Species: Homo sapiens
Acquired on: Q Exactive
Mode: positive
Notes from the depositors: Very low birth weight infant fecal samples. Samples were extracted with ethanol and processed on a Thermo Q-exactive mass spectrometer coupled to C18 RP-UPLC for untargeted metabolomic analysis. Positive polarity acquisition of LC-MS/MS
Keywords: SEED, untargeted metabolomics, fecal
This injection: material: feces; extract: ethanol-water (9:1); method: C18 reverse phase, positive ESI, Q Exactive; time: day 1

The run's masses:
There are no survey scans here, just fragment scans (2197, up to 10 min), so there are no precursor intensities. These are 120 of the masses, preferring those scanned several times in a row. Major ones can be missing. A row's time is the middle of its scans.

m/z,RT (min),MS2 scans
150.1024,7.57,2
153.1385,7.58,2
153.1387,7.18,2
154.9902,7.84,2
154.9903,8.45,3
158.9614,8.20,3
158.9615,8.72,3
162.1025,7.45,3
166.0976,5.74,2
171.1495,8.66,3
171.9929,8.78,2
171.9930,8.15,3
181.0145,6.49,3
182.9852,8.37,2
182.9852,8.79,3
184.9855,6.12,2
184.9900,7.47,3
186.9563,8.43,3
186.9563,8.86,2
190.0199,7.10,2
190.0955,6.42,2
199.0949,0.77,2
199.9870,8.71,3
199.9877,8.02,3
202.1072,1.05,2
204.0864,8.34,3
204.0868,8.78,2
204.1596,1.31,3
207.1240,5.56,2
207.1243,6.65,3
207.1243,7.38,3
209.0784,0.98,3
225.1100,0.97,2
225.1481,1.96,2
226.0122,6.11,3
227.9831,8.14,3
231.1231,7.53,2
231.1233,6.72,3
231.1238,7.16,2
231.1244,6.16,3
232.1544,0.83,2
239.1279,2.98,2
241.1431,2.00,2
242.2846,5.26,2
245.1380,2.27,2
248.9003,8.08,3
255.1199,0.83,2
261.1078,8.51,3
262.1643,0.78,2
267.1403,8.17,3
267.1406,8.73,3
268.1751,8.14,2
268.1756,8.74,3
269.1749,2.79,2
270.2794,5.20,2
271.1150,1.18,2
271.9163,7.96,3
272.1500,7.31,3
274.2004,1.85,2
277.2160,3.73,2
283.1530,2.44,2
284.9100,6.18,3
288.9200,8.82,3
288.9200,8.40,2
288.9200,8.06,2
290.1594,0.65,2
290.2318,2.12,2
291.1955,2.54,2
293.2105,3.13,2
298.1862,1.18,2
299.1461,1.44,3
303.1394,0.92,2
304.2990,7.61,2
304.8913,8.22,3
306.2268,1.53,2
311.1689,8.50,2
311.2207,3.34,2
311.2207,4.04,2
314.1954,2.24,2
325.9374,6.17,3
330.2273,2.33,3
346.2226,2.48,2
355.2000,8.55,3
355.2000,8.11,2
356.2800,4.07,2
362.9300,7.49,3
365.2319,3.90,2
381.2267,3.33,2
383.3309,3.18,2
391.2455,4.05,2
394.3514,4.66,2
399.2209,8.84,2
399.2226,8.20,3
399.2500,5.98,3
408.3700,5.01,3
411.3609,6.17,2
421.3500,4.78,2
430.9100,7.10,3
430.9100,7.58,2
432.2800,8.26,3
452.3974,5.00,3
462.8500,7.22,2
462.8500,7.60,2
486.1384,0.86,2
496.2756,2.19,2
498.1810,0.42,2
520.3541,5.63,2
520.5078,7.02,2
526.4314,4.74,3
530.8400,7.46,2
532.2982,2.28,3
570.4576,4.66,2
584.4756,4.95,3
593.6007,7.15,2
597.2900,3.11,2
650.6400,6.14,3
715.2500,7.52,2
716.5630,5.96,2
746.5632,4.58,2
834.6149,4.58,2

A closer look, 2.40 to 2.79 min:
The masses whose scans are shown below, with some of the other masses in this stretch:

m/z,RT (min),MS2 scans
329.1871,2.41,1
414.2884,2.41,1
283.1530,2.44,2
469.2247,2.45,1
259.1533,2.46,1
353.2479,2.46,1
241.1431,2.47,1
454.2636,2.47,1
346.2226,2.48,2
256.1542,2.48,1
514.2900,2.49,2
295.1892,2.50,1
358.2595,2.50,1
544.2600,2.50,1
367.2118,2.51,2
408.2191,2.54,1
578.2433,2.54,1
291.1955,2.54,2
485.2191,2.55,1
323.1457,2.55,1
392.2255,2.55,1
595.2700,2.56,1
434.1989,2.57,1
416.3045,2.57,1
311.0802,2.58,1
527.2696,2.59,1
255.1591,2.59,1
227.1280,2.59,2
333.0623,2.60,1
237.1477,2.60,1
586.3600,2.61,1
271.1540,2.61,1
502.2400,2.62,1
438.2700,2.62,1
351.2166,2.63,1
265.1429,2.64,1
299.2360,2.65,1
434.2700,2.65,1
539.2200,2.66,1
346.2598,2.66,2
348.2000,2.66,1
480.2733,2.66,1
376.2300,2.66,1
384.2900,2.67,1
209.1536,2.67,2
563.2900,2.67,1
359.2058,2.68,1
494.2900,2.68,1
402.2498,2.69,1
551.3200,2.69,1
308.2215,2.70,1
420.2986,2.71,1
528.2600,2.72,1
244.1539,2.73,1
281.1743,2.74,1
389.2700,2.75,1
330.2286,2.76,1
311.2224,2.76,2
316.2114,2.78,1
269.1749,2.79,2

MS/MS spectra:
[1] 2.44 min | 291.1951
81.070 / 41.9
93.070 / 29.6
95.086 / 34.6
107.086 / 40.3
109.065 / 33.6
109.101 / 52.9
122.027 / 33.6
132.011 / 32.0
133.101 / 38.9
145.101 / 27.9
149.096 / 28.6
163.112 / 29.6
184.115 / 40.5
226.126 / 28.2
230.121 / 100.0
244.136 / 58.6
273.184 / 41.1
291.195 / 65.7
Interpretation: The ion is C18H27O3+.
Possible structures for C18H26O3 [M+H]+ (probability):
CC12C=CCOC1=CCC1C2CCC2(C)C1CCC2(O)O (0.04)
CC12CCC(=O)C=C1CCC1C2OCC2(C)C(O)CCC12 (0.04)
oxabolone, CC12CCC3C4CCC(=O)C(O)=C4CCC3C1CCC2O (0.03)
something else (0.89)
Fragment ions:
81.070 = C6H9+
93.070 = C7H9+
95.086 = C7H11+
107.086 = C8H11+
109.065 = C7H9O+
109.101 = C8H13+
133.101 = C10H13+
145.101 = C11H13+
149.096 = C10H13O+
163.112 = C11H15O+
273.184 = C18H25O2+
291.195 = C18H27O3+ precursor

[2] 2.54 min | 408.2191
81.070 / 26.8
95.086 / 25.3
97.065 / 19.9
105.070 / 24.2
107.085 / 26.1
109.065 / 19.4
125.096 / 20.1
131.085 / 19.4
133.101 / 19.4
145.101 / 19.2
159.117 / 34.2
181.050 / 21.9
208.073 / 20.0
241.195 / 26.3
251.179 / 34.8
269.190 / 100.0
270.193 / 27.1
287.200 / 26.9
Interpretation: Ion formula probably C22H34NO4S+.
Fragment ions:
81.070 = C6H9+
95.086 = C7H11+
97.065 = C6H9O+
105.070 = C8H9+
107.085 = C8H11+
109.065 = C7H9O+
125.096 = C8H13O+
131.085 = C10H11+
133.101 = C10H13+
145.101 = C11H13+
159.117 = C12H15+
181.050 = C9H9O4+
208.073 = C11H12O4+•
241.195 = C18H25+
251.179 = C19H23+
269.190 = C19H25O+
287.200 = C19H27O2+

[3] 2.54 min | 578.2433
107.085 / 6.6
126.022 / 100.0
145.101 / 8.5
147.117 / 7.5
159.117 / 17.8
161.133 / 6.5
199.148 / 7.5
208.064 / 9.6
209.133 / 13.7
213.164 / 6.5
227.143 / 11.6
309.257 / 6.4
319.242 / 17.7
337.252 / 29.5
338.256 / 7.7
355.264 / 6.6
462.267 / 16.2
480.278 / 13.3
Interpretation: [M+H-H2O]+ of C26H45NO10S2; a weak lead is 3-Sulfocholyltaurine, CC(CCC(=O)NCCS(=O)(=O)O)C1CCC2C3C(O)CC4CC(OS(=O)(=O)O)CCC4(C)C3CC(O)C12C or something close to it. Class: Steroids and steroid derivatives.
Possible structures (probability):
3-Sulfocholyltaurine, CC(CCC(=O)NCCS(=O)(=O)O)C1CCC2C3C(O)CC4CC(OS(=O)(=O)O)CCC4(C)C3CC(O)C12C as [M+H-H2O]+ (0.20)
CC(CCC(=O)NCCS(=O)(=O)O)C1CCC2C3C(OS(=O)(=O)O)CC4CC(O)CCC4(C)C3CC(O)C12C as [M+H-H2O]+ (0.07)
CC(CCC(=O)NCCS(=O)(=O)O)C1CCC2C3C(O)C=C4CC(OS(=O)(=O)O)CCC4(C)C3CCC12C as [M+H]+ (0.06)
something else (0.67)
Fragment ions:
107.085 = C8H11+
126.022 = C2H8NO3S+
145.101 = C11H13+
147.117 = C11H15+
159.117 = C12H15+
161.133 = C12H17+
199.148 = C15H19+
208.064 = C7H14NO4S+
209.133 = C16H17+
213.164 = C16H21+
227.143 = C16H19O+
309.257 = C23H33+
319.242 = C24H31+
337.252 = C24H33O+
355.264 = C24H35O2+
462.267 = C22H40NO9+
480.278 = C26H42NO5S+

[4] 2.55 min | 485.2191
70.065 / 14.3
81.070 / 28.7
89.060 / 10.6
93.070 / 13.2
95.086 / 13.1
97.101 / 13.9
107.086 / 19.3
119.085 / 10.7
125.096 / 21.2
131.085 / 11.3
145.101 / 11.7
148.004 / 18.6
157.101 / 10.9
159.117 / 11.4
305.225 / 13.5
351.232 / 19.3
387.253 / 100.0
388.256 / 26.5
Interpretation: Low-mass fragments fit 159.117 C12H15+, 157.101 C12H13+, 145.101 C11H13+, 131.085 C10H11+, 119.085 C9H11+, 107.086 C8H11+, 97.101 C7H13+, 95.086 C7H11+, 93.070 C7H9+, 89.060 C4H9O2+, 81.070 C6H9+, 70.065 C4H8N+.

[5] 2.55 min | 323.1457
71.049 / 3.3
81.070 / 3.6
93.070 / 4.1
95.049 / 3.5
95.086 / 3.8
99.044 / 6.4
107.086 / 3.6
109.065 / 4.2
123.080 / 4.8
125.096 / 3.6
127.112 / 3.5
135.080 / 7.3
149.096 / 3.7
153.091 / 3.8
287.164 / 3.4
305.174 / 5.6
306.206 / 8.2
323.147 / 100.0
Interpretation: The ion is C15H24NaO6+. This ion alone may not settle the call.
Fragment ions:
71.049 = C4H7O+
81.070 = C6H9+
93.070 = C7H9+
95.049 = C6H7O+
95.086 = C7H11+
99.044 = C5H7O2+
107.086 = C8H11+
109.065 = C7H9O+
123.080 = C8H11O+
125.096 = C8H13O+
127.112 = C8H15O+
135.080 = C9H11O+
149.096 = C10H13O+
153.091 = C9H13O2+
323.147 = C15H24NaO6+ precursor

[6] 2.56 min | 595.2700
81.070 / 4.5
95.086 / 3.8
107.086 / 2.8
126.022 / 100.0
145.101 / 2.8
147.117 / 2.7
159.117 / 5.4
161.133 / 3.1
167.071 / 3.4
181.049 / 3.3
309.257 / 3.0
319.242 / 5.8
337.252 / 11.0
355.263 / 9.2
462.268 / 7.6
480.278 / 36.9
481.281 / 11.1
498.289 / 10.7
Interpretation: Ion formula probably C26H47N2O9S2+. This ion alone may not settle the call.
Fragment ions:
81.070 = C6H9+
126.022 = C2H8NO3S+
159.117 = C12H15+
355.263 = C24H35O2+
498.289 = C26H44NO6S+

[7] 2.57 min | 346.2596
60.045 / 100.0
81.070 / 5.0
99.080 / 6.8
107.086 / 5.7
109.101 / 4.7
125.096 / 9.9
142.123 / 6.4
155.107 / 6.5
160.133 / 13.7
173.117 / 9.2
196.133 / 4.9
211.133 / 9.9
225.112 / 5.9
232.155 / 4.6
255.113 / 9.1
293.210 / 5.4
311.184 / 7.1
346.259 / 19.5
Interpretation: Ion formula probably C18H36NO5+. This scan alone may not settle the call.
Fragment ions:
81.070 = C6H9+
99.080 = C6H11O+
107.086 = C8H11+
109.101 = C8H13+
125.096 = C8H13O+
155.107 = C9H15O2+
160.133 = C8H18NO2+
173.117 = C9H17O3+
232.155 = C11H22NO4+
293.210 = C18H29O3+
346.259 = C18H36NO5+ precursor

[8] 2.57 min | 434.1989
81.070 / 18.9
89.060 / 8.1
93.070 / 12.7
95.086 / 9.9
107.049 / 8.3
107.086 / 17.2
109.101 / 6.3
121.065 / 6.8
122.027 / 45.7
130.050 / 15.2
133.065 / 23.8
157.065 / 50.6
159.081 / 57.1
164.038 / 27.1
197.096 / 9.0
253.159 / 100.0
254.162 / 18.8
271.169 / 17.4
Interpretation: C23H32NO5S+; most likely C23H31NO5S as [M+H]+. No structure assigned. Class: Steroids and steroid derivatives.
Fragment ions:
81.070 = C6H9+
93.070 = C7H9+
95.086 = C7H11+
107.049 = C7H7O+
107.086 = C8H11+
109.101 = C8H13+
121.065 = C8H9O+
122.027 = C3H8NO2S+
130.050 = C5H8NO3+
133.065 = C9H9O+
157.065 = C11H9O+
159.081 = C11H11O+
164.038 = C5H10NO3S+
197.096 = C14H13O+
253.159 = C18H21O+
271.169 = C18H23O2+

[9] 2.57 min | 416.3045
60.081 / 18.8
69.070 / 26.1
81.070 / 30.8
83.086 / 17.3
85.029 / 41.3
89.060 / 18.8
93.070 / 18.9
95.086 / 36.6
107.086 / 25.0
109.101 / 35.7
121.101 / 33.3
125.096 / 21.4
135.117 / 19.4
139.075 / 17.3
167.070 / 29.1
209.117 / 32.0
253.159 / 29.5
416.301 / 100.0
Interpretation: Low-mass fragments fit 135.117 C10H15+, 121.101 C9H13+, 109.101 C8H13+, 107.086 C8H11+, 95.086 C7H11+, 93.070 C7H9+, 89.060 C4H9O2+, 85.029 C4H5O2+, 83.086 C6H11+, 81.070 C6H9+, 69.070 C5H9+, 60.081 C3H10N+. Possible markers: 89.060 (polyethylene glycol unit), 85.029 (the acylcarnitine marker).

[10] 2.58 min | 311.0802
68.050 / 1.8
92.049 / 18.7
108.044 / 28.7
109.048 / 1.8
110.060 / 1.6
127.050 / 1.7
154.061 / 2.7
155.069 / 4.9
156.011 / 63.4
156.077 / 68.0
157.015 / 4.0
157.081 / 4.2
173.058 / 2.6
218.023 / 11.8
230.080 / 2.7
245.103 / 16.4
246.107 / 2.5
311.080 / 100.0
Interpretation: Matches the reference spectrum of Sulfadimethoxine. Formula C12H14N4O4S, ion [M+H]+, structure COc1cc(NS(=O)(=O)c2ccc(N)cc2)nc(OC)n1. The isomer Sulfadoxine (COc1ncnc(NS(=O)(=O)c2ccc(N)cc2)c1OC) fits about as well.
Fragment ions:
92.049 = C6H6N+
108.044 = C6H6NO+
110.060 = C6H8NO+
127.050 = C5H7N2O2+
154.061 = C6H8N3O2+
156.011 = C6H6NO2S+
156.077 = C6H10N3O2+
218.023 = C6H8N3O4S+
245.103 = C12H13N4O2+
311.080 = C12H15N4O4S+ precursor

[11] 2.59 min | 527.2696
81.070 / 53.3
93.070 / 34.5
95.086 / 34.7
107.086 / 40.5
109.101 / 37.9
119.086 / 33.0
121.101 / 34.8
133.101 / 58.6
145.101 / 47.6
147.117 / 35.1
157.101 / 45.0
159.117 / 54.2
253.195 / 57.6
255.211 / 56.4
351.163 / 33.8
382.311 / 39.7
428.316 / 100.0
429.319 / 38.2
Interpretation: Low-mass fragments fit 159.117 C12H15+, 157.101 C12H13+, 147.117 C11H15+, 145.101 C11H13+, 133.101 C10H13+, 121.101 C9H13+, 119.086 C9H11+, 109.101 C8H13+, 107.086 C8H11+, 95.086 C7H11+, 93.070 C7H9+, 81.070 C6H9+.

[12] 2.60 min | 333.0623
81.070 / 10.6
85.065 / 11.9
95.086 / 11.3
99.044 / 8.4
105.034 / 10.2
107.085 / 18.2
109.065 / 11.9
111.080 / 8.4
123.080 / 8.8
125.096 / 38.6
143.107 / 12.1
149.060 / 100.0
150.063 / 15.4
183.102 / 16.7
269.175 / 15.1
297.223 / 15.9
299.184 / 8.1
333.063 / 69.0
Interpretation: Appears at about the same time as scan 10, and together they fit one molecule, C12H14N4O4S, as [M+H]+ there and [M+Na]+ here. [M+Na]+ of C12H14N4O4S; probably Sulfadimethoxine, COc1cc(NS(=O)(=O)c2ccc(N)cc2)nc(OC)n1 or a near isomer. This ion alone may not settle the call.
Fragment ions:
81.070 = C6H9+
85.065 = C5H9O+
95.086 = C7H11+
99.044 = C5H7O2+
105.034 = C7H5O+
107.085 = C8H11+
109.065 = C7H9O+
111.080 = C7H11O+
123.080 = C8H11O+
125.096 = C8H13O+
149.060 = C9H9O2+
183.102 = C11H14NNa+•
333.063 = C12H14N4NaO4S+ precursor

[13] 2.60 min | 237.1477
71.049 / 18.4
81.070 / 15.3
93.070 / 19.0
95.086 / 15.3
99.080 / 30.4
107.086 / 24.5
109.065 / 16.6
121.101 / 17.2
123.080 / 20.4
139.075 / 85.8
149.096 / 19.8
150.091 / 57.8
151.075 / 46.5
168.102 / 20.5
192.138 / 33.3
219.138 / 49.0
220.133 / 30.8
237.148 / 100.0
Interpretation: C14H21O3+; most likely C14H20O3 as [M+H]+. No structure assigned.
Fragment ions:
71.049 = C4H7O+
81.070 = C6H9+
93.070 = C7H9+
95.086 = C7H11+
99.080 = C6H11O+
107.086 = C8H11+
109.065 = C7H9O+
121.101 = C9H13+
123.080 = C8H11O+
139.075 = C8H11O2+
149.096 = C10H13O+
151.075 = C9H11O2+
219.138 = C14H19O2+
237.148 = C14H21O3+ precursor

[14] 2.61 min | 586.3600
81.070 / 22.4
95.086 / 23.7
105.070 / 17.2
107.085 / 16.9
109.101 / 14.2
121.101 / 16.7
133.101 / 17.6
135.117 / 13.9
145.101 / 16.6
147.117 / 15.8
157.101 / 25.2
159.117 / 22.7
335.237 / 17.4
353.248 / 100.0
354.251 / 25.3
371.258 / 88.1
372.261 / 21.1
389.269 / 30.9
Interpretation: Ion formula probably C30H52NO10+. Class: Steroids and steroid derivatives.
Fragment ions:
81.070 = C6H9+
95.086 = C7H11+
105.070 = C8H9+
107.085 = C8H11+
109.101 = C8H13+
121.101 = C9H13+
133.101 = C10H13+
135.117 = C10H15+
145.101 = C11H13+
147.117 = C11H15+
157.101 = C12H13+
159.117 = C12H15+
389.269 = C24H37O4+

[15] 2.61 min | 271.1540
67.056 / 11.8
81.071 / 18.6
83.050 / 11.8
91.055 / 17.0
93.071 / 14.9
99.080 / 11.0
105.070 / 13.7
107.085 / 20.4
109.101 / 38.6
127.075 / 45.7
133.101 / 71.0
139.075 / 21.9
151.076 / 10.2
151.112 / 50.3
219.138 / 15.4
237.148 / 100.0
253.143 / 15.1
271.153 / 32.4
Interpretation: Ion formula probably C14H23O5+. This scan alone may not settle the call.
Fragment ions:
81.071 = C6H9+
83.050 = C5H7O+
91.055 = C7H7+
93.071 = C7H9+
99.080 = C6H11O+
105.070 = C8H9+
107.085 = C8H11+
109.101 = C8H13+
127.075 = C7H11O2+
133.101 = C10H13+
139.075 = C8H11O2+
151.076 = C9H11O2+
151.112 = C10H15O+
253.143 = C14H21O4+
271.153 = C14H23O5+ precursor

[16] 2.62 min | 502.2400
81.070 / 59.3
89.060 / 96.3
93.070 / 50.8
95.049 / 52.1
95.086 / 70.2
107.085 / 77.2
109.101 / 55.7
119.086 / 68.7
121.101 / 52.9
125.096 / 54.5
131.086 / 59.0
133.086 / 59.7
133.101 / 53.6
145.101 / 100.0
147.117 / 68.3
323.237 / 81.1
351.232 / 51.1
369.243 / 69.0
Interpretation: Ion formula probably C25H37NNaO8+. This ion alone may not settle the call.
Fragment ions:
81.070 = C6H9+
89.060 = C4H9O2+
93.070 = C7H9+
95.049 = C6H7O+
95.086 = C7H11+
107.085 = C8H11+
109.101 = C8H13+
119.086 = C9H11+
121.101 = C9H13+
125.096 = C8H13O+
131.086 = C10H11+
133.086 = C6H13O3+
133.101 = C10H13+
145.101 = C11H13+
147.117 = C11H15+

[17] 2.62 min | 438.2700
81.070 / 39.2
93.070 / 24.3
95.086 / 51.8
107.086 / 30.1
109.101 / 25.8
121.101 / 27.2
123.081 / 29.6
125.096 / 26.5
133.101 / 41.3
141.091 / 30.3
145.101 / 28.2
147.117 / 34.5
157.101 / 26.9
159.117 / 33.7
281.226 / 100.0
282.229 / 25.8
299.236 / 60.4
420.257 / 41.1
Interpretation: C24H40NO4S+; most likely C24H39NO4S as [M+H]+. No structure assigned. Class: Steroids and steroid derivatives.
Fragment ions:
81.070 = C6H9+
93.070 = C7H9+
95.086 = C7H11+
107.086 = C8H11+
109.101 = C8H13+
121.101 = C9H13+
123.081 = C8H11O+
125.096 = C8H13O+
133.101 = C10H13+
141.091 = C8H13O2+
145.101 = C11H13+
147.117 = C11H15+
157.101 = C12H13+
159.117 = C12H15+
281.226 = C21H29+
299.236 = C21H31O+
420.257 = C24H38NO3S+

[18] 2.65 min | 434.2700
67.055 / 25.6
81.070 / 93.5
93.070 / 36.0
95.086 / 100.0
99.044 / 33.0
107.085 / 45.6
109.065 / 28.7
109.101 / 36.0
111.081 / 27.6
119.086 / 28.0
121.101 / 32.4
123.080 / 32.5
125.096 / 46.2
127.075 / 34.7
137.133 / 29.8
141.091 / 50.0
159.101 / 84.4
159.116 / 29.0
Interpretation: Low-mass fragments fit 137.133 C10H17+, 121.101 C9H13+, 119.086 C9H11+, 109.101 C8H13+, 107.085 C8H11+, 95.086 C7H11+, 93.070 C7H9+, 81.070 C6H9+, 67.055 C5H7+. Tentative formulas, best first: C28H36NO3+ 0.40; C25H40NO3S+ 0.18.

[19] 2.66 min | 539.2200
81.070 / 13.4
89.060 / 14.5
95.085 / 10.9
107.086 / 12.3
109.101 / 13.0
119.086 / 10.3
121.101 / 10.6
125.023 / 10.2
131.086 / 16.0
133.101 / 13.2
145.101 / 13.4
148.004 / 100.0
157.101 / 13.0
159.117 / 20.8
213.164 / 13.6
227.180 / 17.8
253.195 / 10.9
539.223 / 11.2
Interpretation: Low-mass fragments fit 159.117 C12H15+, 157.101 C12H13+, 145.101 C11H13+, 133.101 C10H13+, 131.086 C10H11+, 121.101 C9H13+, 119.086 C9H11+, 109.101 C8H13+, 107.086 C8H11+, 95.085 C7H11+, 89.060 C4H9O2+, 81.070 C6H9+.

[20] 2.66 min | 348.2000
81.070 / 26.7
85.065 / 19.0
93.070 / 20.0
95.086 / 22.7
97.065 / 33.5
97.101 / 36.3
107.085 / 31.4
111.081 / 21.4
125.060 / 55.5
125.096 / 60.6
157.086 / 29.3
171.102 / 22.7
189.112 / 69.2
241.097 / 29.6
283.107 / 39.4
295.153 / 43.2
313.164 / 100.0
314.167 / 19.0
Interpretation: C16H30NO7+; most likely C16H26O7 as [M+NH4]+. No structure assigned.
Possible structures for C16H26O7 [M+NH4]+ (probability):
O=C(O)CCCCCCCC(=O)OC(=O)CCCCCC(=O)O (in silico) (0.11)
something else (0.89)
Fragment ions:
81.070 = C6H9+
85.065 = C5H9O+
93.070 = C7H9+
95.086 = C7H11+
97.065 = C6H9O+
97.101 = C7H13+
107.085 = C8H11+
111.081 = C7H11O+
125.060 = C7H9O2+
125.096 = C8H13O+
157.086 = C8H13O3+
171.102 = C9H15O3+
189.112 = C9H17O4+
295.153 = C16H23O5+
313.164 = C16H25O6+

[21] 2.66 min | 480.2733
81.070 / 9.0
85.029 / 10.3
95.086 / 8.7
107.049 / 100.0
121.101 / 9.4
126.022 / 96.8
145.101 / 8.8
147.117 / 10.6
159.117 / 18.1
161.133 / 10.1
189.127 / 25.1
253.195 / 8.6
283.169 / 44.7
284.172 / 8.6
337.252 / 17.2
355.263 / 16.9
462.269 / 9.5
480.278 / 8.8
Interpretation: Low-mass fragments fit 161.133 C12H17+, 159.117 C12H15+, 147.117 C11H15+, 145.101 C11H13+, 121.101 C9H13+, 95.086 C7H11+, 85.029 C4H5O2+, 81.070 C6H9+. Tentative formulas, best first: C22H43NO8P+ 0.22.

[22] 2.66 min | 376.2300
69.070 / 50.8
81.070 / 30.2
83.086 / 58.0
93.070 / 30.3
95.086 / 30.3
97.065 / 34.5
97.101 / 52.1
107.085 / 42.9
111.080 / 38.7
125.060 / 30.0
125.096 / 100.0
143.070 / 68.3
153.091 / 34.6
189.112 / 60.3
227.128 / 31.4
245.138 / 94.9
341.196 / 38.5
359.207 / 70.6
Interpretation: Tentative formulas, best first: C16H35NNaO7+ 0.82. If right, neutral C16H35NO7, [M+Na]+. If C16H35NNaO7+: fragment formulas: 359.207 C16H32NaO7+, 189.112 C9H17O4+, 153.091 C9H13O2+, 143.070 C7H11O3+, 125.096 C8H13O+, 125.060 C7H9O2+, 111.080 C7H11O+, 107.085 C8H11+, 97.101 C7H13+, 97.065 C6H9O+, 95.086 C7H11+, 93.070 C7H9+, 83.086 C6H11+, 81.070 C6H9+, 69.070 C5H9+.

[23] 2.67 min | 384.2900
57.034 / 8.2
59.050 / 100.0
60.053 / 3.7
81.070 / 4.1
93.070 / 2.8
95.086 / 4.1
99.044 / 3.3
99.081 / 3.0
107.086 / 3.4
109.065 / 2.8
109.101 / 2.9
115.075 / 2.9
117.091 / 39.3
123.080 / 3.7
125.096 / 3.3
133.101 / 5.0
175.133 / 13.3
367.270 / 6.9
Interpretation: Low-mass fragments fit 59.050 C3H7O+, 57.034 C3H5O+. Tentative formulas, best first: C25H38NO2+ 0.44.

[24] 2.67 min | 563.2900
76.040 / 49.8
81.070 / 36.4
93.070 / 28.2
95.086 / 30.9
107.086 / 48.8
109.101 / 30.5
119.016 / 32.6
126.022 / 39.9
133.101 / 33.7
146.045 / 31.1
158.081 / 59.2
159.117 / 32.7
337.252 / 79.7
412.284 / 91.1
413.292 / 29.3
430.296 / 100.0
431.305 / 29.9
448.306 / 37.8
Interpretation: Low-mass fragments fit 159.117 C12H15+, 133.101 C10H13+, 109.101 C8H13+, 107.086 C8H11+, 95.086 C7H11+, 93.070 C7H9+, 81.070 C6H9+, 76.040 C2H6NO2+.

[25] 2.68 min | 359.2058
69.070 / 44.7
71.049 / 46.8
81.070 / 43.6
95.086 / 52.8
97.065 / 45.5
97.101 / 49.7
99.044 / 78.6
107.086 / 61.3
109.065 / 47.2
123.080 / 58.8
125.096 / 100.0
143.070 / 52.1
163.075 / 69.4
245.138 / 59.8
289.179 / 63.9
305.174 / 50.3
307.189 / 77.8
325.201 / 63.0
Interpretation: C18H31O7+; most likely C18H30O7 as [M+H]+. No structure assigned.
Fragment ions:
69.070 = C5H9+
71.049 = C4H7O+
81.070 = C6H9+
95.086 = C7H11+
97.065 = C6H9O+
97.101 = C7H13+
99.044 = C5H7O2+
107.086 = C8H11+
109.065 = C7H9O+
123.080 = C8H11O+
125.096 = C8H13O+
143.070 = C7H11O3+
163.075 = C10H11O2+
245.138 = C12H21O5+
305.174 = C18H25O4+

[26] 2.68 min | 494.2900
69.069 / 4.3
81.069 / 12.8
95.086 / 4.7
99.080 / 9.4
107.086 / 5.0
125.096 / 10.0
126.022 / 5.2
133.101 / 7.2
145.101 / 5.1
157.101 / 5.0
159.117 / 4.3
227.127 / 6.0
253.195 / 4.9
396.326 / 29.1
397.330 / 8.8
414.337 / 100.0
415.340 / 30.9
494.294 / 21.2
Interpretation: C27H44NO5S+; most likely C27H43NO5S as [M+H]+. No structure assigned. This scan alone may not settle the call.
Fragment ions:
69.069 = C5H9+
81.069 = C6H9+
95.086 = C7H11+
99.080 = C6H11O+
107.086 = C8H11+
125.096 = C8H13O+
126.022 = C2H8NO3S+
133.101 = C10H13+
145.101 = C11H13+
157.101 = C12H13+
159.117 = C12H15+
227.127 = C12H19O4+
253.195 = C19H25+
396.326 = C27H42NO+
414.337 = C27H44NO2+
494.294 = C27H44NO5S+ precursor

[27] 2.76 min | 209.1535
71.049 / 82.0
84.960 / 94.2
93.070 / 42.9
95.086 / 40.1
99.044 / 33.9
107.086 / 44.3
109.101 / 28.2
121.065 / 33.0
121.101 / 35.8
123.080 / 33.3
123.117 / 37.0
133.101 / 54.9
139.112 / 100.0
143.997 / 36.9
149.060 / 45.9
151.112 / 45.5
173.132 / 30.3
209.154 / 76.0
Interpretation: C13H21O2+; most likely C13H20O2 as [M+H]+. No structure assigned.
Fragment ions:
71.049 = C4H7O+
93.070 = C7H9+
95.086 = C7H11+
99.044 = C5H7O2+
107.086 = C8H11+
109.101 = C8H13+
121.065 = C8H9O+
121.101 = C9H13+
123.080 = C8H11O+
123.117 = C9H15+
133.101 = C10H13+
139.112 = C9H15O+
151.112 = C10H15O+
173.132 = C13H17+
209.154 = C13H21O2+ precursor

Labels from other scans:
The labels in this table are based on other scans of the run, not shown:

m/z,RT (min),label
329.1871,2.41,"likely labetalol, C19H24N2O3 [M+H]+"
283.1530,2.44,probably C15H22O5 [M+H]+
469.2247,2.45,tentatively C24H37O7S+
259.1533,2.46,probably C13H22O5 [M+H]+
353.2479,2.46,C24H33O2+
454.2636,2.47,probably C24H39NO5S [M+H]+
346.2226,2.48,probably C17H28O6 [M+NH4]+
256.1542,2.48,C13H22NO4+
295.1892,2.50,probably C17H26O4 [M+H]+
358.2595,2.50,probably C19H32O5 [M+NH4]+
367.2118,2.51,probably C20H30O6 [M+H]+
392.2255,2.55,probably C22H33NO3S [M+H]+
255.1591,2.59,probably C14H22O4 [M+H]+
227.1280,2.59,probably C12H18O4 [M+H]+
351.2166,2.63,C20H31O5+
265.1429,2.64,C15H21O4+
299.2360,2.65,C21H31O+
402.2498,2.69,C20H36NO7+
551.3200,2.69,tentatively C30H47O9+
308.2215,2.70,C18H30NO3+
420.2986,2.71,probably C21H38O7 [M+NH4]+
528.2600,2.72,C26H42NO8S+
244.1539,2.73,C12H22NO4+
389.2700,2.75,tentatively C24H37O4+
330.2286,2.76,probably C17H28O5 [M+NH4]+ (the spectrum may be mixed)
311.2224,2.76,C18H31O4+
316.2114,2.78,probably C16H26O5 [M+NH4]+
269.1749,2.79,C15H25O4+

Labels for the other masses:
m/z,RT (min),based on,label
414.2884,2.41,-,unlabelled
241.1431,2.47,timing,probably [M+H-H2O]+ of the molecule that gives 259.1533 (C13H22O5)
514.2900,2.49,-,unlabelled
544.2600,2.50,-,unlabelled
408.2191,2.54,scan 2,tentatively C22H34NO4S+
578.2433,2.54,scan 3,"tentatively 3-Sulfocholyltaurine or an isomer, C26H45NO10S2 [M+H-H2O]+"
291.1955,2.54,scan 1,C18H27O3+
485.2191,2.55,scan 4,unlabelled
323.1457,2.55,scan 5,probably C15H24NaO6+
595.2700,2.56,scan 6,tentatively C26H47N2O9S2+
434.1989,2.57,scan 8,probably C23H31NO5S [M+H]+
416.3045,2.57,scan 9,unlabelled
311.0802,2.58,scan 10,"putatively Sulfadimethoxine or an isomer, C12H14N4O4S [M+H]+, often an added standard"
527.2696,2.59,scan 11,unlabelled
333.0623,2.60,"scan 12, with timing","probably [M+Na]+ of the molecule that gives 311.0802 (putatively Sulfadimethoxine or an isomer), often an added standard"
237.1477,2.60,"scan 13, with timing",probably [M+H-H2O]+ of the molecule that gives 255.1591 (C14H22O4)
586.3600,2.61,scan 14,tentatively C30H52NO10+
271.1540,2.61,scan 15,tentatively C14H23O5+
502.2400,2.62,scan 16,tentatively C25H37NNaO8+
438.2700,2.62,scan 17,probably C24H39NO4S [M+H]+
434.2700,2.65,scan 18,unlabelled
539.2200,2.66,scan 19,unlabelled
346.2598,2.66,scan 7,tentatively C18H36NO5+
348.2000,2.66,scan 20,probably C16H26O7 [M+NH4]+
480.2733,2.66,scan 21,unlabelled
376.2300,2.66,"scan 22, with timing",probably [M+NH4]+ of the molecule that gives 359.2058 (C18H30O7)
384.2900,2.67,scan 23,unlabelled
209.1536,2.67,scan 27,probably C13H20O2 [M+H]+
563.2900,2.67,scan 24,unlabelled
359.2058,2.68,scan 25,probably C18H30O7 [M+H]+
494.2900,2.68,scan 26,probably C27H43NO5S [M+H]+
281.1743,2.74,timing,probably [M+H-H2O]+ of the molecule that gives 316.2114 (C16H26O5)

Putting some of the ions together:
- At 2.46 min, 2 masses probably come from one molecule, C13H22O5: 259.1533 [M+H]+ and 241.1431 [M+H-H2O]+.
- At 2.58 min, 2 masses probably come from one molecule, putatively Sulfadimethoxine or an isomer (C12H14N4O4S), often an added standard: 311.0802 [M+H]+ and 333.0623 [M+Na]+.
- At 2.59 min, 2 masses probably come from one molecule, C14H22O4: 255.1591 [M+H]+ and 237.1477 [M+H-H2O]+.
- At 2.68 min, 2 masses probably come from one molecule, C18H30O7: 359.2058 [M+H]+ and 376.2300 [M+NH4]+.
- At 2.78 min, 2 masses probably come from one molecule, C16H26O5: 316.2114 [M+NH4]+ and 281.1743 [M+H-H2O]+.